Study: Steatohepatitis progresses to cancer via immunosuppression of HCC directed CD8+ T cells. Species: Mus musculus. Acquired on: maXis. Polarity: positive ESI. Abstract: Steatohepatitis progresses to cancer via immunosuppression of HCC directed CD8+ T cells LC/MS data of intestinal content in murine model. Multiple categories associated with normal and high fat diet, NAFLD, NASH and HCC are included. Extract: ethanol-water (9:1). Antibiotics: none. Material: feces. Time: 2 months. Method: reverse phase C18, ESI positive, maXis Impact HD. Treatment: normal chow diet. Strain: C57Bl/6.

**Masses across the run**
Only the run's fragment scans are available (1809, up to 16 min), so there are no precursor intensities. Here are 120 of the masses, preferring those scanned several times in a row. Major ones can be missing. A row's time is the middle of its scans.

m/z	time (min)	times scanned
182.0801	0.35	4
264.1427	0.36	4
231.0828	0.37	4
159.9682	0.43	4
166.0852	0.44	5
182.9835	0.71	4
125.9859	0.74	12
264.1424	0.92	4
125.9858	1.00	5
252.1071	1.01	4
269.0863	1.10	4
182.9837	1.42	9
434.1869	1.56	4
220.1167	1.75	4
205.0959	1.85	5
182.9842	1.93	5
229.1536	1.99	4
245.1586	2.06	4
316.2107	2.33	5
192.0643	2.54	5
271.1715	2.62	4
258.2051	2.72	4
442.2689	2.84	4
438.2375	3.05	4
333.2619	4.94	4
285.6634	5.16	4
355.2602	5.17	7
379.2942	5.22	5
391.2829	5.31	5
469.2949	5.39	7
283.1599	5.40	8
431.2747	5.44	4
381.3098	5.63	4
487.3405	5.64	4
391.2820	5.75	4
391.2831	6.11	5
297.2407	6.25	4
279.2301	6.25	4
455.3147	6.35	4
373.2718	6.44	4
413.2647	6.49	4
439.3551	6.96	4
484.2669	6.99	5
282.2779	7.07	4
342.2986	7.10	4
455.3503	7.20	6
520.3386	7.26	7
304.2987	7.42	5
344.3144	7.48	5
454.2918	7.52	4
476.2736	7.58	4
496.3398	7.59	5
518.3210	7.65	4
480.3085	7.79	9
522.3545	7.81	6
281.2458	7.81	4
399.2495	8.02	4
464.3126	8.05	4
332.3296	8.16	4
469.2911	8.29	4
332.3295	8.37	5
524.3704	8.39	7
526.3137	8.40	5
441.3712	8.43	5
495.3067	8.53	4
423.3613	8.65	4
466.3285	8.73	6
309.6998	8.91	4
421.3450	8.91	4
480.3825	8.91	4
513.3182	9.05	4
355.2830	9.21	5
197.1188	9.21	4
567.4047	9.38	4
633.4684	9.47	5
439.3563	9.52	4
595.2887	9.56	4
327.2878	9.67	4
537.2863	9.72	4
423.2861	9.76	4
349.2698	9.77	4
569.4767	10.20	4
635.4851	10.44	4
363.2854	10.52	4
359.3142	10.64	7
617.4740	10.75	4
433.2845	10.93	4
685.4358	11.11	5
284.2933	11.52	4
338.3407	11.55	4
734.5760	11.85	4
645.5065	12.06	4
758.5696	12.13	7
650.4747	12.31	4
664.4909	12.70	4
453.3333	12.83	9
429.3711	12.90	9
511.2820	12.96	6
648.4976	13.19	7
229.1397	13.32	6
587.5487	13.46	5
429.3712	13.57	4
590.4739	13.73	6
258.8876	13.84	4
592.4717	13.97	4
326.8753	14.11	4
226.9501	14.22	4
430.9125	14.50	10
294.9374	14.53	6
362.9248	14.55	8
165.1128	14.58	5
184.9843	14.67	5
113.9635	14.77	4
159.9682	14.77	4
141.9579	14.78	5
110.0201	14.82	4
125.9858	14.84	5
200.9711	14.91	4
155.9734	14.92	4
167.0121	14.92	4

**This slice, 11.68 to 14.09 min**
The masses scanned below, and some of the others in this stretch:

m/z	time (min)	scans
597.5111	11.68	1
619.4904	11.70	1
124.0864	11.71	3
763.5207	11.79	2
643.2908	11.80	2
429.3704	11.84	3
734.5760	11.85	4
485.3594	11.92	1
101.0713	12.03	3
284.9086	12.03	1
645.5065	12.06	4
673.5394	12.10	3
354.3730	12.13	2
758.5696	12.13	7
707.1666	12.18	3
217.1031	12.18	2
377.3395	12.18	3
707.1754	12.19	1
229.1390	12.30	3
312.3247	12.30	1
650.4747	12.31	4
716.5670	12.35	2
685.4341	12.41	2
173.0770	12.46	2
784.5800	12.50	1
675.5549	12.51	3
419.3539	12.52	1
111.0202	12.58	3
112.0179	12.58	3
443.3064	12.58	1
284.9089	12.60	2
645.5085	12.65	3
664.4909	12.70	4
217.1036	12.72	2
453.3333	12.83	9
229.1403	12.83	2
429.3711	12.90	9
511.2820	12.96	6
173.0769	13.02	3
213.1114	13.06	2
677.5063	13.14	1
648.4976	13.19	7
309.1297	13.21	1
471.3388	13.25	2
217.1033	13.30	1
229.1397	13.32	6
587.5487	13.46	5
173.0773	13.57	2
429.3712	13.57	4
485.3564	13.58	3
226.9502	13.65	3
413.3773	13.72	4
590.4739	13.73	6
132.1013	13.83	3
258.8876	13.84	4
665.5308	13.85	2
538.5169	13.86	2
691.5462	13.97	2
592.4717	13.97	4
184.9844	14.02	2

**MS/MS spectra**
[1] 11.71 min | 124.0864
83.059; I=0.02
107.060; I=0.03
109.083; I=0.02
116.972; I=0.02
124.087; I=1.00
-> The ion is C6H10N3+. Estimated probability 1.00.
Annotated peaks:
- 83.059 = C4H7N2+
- 107.060 = C6H7N2+
- 124.087 = precursor

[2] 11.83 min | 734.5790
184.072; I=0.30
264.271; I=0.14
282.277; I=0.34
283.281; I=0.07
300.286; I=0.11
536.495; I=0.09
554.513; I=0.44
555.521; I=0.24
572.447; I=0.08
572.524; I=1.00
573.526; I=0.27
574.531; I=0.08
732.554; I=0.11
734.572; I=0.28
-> Ion C40H80NO10+, likely [M+H]+ of C40H79NO10; structure open. Estimated probability 0.96.
Annotated peaks:
- 264.271 = C18H34N+
- 282.277 = C18H36NO+
- 300.286 = C18H38NO2+
- 554.513 = C34H68NO4+
- 572.447 = C32H62NO7+
- 572.524 = C34H70NO5+
- 734.572 = precursor

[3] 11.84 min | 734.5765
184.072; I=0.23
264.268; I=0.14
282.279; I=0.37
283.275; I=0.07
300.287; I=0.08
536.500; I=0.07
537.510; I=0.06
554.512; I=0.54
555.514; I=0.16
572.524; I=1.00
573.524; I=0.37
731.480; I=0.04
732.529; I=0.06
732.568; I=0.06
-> Ion C40H80NO10+, likely [M+H]+ of C40H79NO10; structure open. Estimated probability 0.96.
Annotated peaks:
- 264.268 = C18H34N+
- 282.279 = C18H36NO+
- 300.287 = C18H38NO2+
- 536.500 = C34H66NO3+
- 554.512 = C34H68NO4+
- 572.524 = C34H70NO5+
- 573.524 = C38H69O3+

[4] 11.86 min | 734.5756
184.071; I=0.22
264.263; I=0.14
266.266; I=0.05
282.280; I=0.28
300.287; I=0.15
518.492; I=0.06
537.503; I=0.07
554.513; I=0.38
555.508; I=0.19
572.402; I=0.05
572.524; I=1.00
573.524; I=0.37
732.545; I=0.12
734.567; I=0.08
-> Ion C40H80NO10+, likely [M+H]+ of C40H79NO10; structure open. Estimated probability 0.96.
Annotated peaks:
- 282.280 = C18H36NO+
- 300.287 = C18H38NO2+
- 537.503 = C38H65O+
- 554.513 = C34H68NO4+
- 555.508 = C38H67O2+
- 572.524 = C34H70NO5+
- 573.524 = C38H69O3+

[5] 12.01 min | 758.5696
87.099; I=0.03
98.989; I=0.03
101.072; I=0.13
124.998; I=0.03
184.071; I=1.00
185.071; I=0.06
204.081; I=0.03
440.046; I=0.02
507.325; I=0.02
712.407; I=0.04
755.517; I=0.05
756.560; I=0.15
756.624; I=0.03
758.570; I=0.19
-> Lipid: PC 34:2 (C42H80NO8P, [M+H]+).
Annotated peaks:
- 184.071 = C5H15NO4P+
- 758.570 = precursor

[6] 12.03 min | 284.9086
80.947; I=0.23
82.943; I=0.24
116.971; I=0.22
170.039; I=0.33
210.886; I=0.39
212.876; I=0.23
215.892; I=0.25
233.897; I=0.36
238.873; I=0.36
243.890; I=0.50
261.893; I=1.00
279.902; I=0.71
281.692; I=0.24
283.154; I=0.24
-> Reads as inorganic or metal-containing ion. A better scan would help confirm this. Estimated probability 0.54.

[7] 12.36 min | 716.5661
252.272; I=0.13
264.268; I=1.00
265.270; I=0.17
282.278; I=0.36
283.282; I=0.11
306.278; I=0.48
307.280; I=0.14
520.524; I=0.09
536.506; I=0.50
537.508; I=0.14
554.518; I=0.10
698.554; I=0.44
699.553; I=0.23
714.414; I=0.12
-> Ion C40H78NO9+, likely [M+H]+ of C40H77NO9; structure open. Estimated probability 0.93.
Annotated peaks:
- 264.268 = C18H34N+
- 282.278 = C18H36NO+
- 306.278 = C20H36NO+
- 536.506 = C34H66NO3+
- 554.518 = C34H68NO4+
- 698.554 = C40H76NO8+

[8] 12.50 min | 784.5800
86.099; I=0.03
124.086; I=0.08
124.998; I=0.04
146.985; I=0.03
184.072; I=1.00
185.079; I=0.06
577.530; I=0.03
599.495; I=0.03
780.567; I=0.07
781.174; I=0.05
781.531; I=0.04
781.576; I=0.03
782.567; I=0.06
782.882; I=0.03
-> Ion C44H83NO8P+, likely [M+H]+ of C44H82NO8P; structure open. Estimated probability 0.84.
Annotated peaks:
- 184.072 = C5H15NO4P+

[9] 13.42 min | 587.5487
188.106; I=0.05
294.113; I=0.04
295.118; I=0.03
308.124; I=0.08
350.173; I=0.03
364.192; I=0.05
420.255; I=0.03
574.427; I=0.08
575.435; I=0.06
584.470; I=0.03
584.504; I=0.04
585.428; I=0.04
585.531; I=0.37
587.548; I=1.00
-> The ion is C36H72N2NaO2+. Another ion of the same compound would help confirm this.

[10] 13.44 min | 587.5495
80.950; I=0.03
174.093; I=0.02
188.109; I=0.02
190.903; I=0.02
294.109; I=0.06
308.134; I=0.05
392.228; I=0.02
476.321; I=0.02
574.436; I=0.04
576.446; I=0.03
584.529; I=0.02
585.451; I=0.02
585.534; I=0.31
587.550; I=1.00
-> The ion is C36H72N2NaO2+. Another ion of the same compound would help confirm this.

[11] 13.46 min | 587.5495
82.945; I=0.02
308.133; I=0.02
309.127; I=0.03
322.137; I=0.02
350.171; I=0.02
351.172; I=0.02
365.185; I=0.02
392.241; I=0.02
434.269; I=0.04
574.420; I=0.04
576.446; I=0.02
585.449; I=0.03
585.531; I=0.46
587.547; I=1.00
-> The ion is C36H72N2NaO2+. Another ion of the same compound would help confirm this.

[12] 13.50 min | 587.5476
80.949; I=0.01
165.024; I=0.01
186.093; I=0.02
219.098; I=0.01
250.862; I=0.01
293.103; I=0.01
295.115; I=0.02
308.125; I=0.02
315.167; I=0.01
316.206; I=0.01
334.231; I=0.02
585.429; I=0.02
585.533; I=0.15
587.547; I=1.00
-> The ion is C36H72N2NaO2+. Another ion of the same compound would help confirm this.

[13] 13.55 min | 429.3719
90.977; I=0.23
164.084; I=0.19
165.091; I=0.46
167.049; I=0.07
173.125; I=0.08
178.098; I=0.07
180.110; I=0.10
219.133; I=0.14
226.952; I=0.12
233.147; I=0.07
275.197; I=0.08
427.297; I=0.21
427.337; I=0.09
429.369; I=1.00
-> Ion formula probably C29H49O2+.

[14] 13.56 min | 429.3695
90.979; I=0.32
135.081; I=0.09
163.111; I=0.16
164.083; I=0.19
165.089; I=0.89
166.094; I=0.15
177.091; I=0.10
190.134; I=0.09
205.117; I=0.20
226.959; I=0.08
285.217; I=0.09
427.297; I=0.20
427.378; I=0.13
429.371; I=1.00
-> The ion is C29H49O2+. A better scan would help confirm this. Much of the strong signal is not assigned to this ion.

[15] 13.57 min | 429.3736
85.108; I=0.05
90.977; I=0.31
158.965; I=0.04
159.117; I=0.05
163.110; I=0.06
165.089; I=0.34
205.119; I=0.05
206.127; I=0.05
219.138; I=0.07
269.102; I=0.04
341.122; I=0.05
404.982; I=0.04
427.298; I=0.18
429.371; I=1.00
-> Ion formula probably C29H49O2+.

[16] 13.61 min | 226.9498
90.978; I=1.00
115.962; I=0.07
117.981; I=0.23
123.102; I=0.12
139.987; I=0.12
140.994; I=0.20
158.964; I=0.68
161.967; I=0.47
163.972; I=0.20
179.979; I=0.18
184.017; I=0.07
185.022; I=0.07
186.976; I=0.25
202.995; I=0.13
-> Reads as salt cluster ion. Estimated probability 0.80.

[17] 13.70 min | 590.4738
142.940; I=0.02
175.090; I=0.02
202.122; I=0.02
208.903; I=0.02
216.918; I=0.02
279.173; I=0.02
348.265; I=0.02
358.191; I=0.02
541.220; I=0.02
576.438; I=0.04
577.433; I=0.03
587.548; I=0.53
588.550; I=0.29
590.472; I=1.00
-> The ion is C34H65NNaO5+. Another ion of the same compound would help confirm this.

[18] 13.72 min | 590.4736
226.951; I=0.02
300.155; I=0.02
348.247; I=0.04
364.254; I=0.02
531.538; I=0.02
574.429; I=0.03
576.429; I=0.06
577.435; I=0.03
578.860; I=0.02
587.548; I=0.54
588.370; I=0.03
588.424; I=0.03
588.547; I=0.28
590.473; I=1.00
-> The ion is C34H65NNaO5+. Another ion of the same compound would help confirm this.

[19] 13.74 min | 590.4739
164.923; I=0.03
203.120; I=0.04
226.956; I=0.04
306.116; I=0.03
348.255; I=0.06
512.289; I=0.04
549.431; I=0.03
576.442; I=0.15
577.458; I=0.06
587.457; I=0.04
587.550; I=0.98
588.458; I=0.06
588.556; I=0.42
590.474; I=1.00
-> Ion formula probably C34H65NNaO5+. Much of the strong signal is not assigned to this ion.

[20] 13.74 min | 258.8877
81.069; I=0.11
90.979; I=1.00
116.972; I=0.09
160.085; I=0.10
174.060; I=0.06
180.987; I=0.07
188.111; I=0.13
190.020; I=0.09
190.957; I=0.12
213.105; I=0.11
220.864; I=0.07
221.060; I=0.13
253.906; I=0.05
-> Reads as salt cluster ion (CH5O4Cl2Na3K+). A better scan would help confirm this. Estimated probability 0.94.

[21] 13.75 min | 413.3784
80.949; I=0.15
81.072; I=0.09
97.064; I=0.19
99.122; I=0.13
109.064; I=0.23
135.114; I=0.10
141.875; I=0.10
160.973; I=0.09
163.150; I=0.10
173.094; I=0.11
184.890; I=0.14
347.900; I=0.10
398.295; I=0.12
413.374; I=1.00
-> Ion formula probably C29H49O+.

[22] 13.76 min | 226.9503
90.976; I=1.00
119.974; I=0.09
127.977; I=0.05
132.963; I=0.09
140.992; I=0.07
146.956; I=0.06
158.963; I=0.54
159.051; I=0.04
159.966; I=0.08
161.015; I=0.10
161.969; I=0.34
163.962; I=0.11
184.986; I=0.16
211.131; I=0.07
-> Reads as salt cluster ion. Estimated probability 0.80.

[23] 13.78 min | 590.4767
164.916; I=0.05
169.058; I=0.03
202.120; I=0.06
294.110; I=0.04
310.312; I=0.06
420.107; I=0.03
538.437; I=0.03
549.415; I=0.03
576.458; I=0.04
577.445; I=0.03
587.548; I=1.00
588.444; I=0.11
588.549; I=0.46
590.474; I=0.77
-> Ion formula probably C34H65NNaO5+. Another ion of the same compound would help confirm this. Much of the strong signal is not assigned to this ion.

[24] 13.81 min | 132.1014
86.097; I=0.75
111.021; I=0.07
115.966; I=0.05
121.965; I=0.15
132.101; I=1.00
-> [M+H]+ of C6H13NO2; a weak lead is Leucine, CC(C)CC(N)C(=O)O or something close to it. Estimated probability 0.62.
Annotated peaks:
- 86.097 = C5H12N+
- 132.101 = precursor

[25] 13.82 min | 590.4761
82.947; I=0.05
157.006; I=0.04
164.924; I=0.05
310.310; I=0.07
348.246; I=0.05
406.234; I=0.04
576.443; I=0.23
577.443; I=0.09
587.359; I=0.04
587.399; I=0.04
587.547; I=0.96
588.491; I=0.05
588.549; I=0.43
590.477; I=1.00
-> Ion formula probably C34H65NNaO5+. Another ion of the same compound would help confirm this. Much of the strong signal is not assigned to this ion.

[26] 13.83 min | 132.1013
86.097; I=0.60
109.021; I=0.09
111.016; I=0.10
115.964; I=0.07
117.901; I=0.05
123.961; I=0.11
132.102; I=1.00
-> [M+H]+ of C6H13NO2; a weak lead is Leucine, CC(C)CC(N)C(=O)O or something close to it. Estimated probability 0.53.
Annotated peaks:
- 86.097 = C5H12N+
- 132.102 = precursor

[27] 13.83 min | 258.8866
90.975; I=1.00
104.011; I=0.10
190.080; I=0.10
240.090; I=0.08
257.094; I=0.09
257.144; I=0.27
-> Reads as salt cluster ion (CH5O4Cl2Na3K+). A better scan would help confirm this. Estimated probability 0.94.

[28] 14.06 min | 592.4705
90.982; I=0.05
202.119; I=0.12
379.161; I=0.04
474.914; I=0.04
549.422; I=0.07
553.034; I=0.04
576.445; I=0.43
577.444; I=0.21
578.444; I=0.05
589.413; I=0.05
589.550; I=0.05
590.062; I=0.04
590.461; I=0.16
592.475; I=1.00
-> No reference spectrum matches. Formula: undetermined.

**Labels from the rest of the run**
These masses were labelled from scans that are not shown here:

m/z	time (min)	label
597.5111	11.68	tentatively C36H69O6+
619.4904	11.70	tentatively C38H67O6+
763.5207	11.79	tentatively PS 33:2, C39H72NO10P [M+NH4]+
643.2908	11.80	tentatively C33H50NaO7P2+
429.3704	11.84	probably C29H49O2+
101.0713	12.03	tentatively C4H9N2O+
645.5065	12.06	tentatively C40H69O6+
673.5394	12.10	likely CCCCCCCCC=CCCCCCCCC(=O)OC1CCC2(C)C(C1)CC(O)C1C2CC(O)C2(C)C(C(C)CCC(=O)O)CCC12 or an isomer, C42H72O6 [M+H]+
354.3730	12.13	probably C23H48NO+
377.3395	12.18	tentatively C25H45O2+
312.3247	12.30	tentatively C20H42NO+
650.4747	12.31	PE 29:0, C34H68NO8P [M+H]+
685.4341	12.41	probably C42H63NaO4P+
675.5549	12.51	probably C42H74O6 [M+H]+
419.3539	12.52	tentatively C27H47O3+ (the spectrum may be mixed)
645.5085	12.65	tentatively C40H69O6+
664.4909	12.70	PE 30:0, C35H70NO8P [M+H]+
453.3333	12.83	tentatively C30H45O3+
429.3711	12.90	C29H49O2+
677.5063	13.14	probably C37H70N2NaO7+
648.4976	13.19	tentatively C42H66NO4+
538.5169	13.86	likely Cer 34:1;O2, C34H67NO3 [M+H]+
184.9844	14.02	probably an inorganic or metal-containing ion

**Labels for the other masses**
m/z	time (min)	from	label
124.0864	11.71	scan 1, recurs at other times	C6H10N3+ (perhaps background, or a peak's tail)
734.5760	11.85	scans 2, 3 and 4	probably C40H79NO10 [M+H]+
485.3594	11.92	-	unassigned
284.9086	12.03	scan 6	probably an inorganic or metal-containing ion
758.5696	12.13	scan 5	PC 34:2, C42H80NO8P [M+H]+
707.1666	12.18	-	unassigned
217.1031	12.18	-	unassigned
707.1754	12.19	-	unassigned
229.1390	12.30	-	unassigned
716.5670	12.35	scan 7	probably C40H77NO9 [M+H]+
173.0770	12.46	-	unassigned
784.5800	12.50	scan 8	probably C44H82NO8P [M+H]+
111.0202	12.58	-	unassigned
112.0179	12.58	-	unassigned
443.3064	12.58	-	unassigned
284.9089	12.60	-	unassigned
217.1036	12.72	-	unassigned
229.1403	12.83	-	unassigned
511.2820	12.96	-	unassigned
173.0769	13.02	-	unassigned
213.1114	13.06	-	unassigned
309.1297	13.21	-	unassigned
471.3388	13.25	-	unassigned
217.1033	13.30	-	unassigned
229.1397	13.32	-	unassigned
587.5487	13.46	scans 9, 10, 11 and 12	probably C36H72N2NaO2+
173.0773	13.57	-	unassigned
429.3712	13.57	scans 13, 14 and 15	tentatively C29H49O2+
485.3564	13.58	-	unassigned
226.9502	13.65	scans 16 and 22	probably a salt cluster ion
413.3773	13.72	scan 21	tentatively C29H49O+
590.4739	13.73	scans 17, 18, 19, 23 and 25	probably C34H65NNaO5+
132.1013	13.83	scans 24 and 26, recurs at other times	tentatively Leucine or an isomer, C6H13NO2 [M+H]+ (perhaps background, or a peak's tail)
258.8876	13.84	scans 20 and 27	probably a salt cluster ion
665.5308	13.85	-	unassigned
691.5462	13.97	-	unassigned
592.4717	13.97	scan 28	unassigned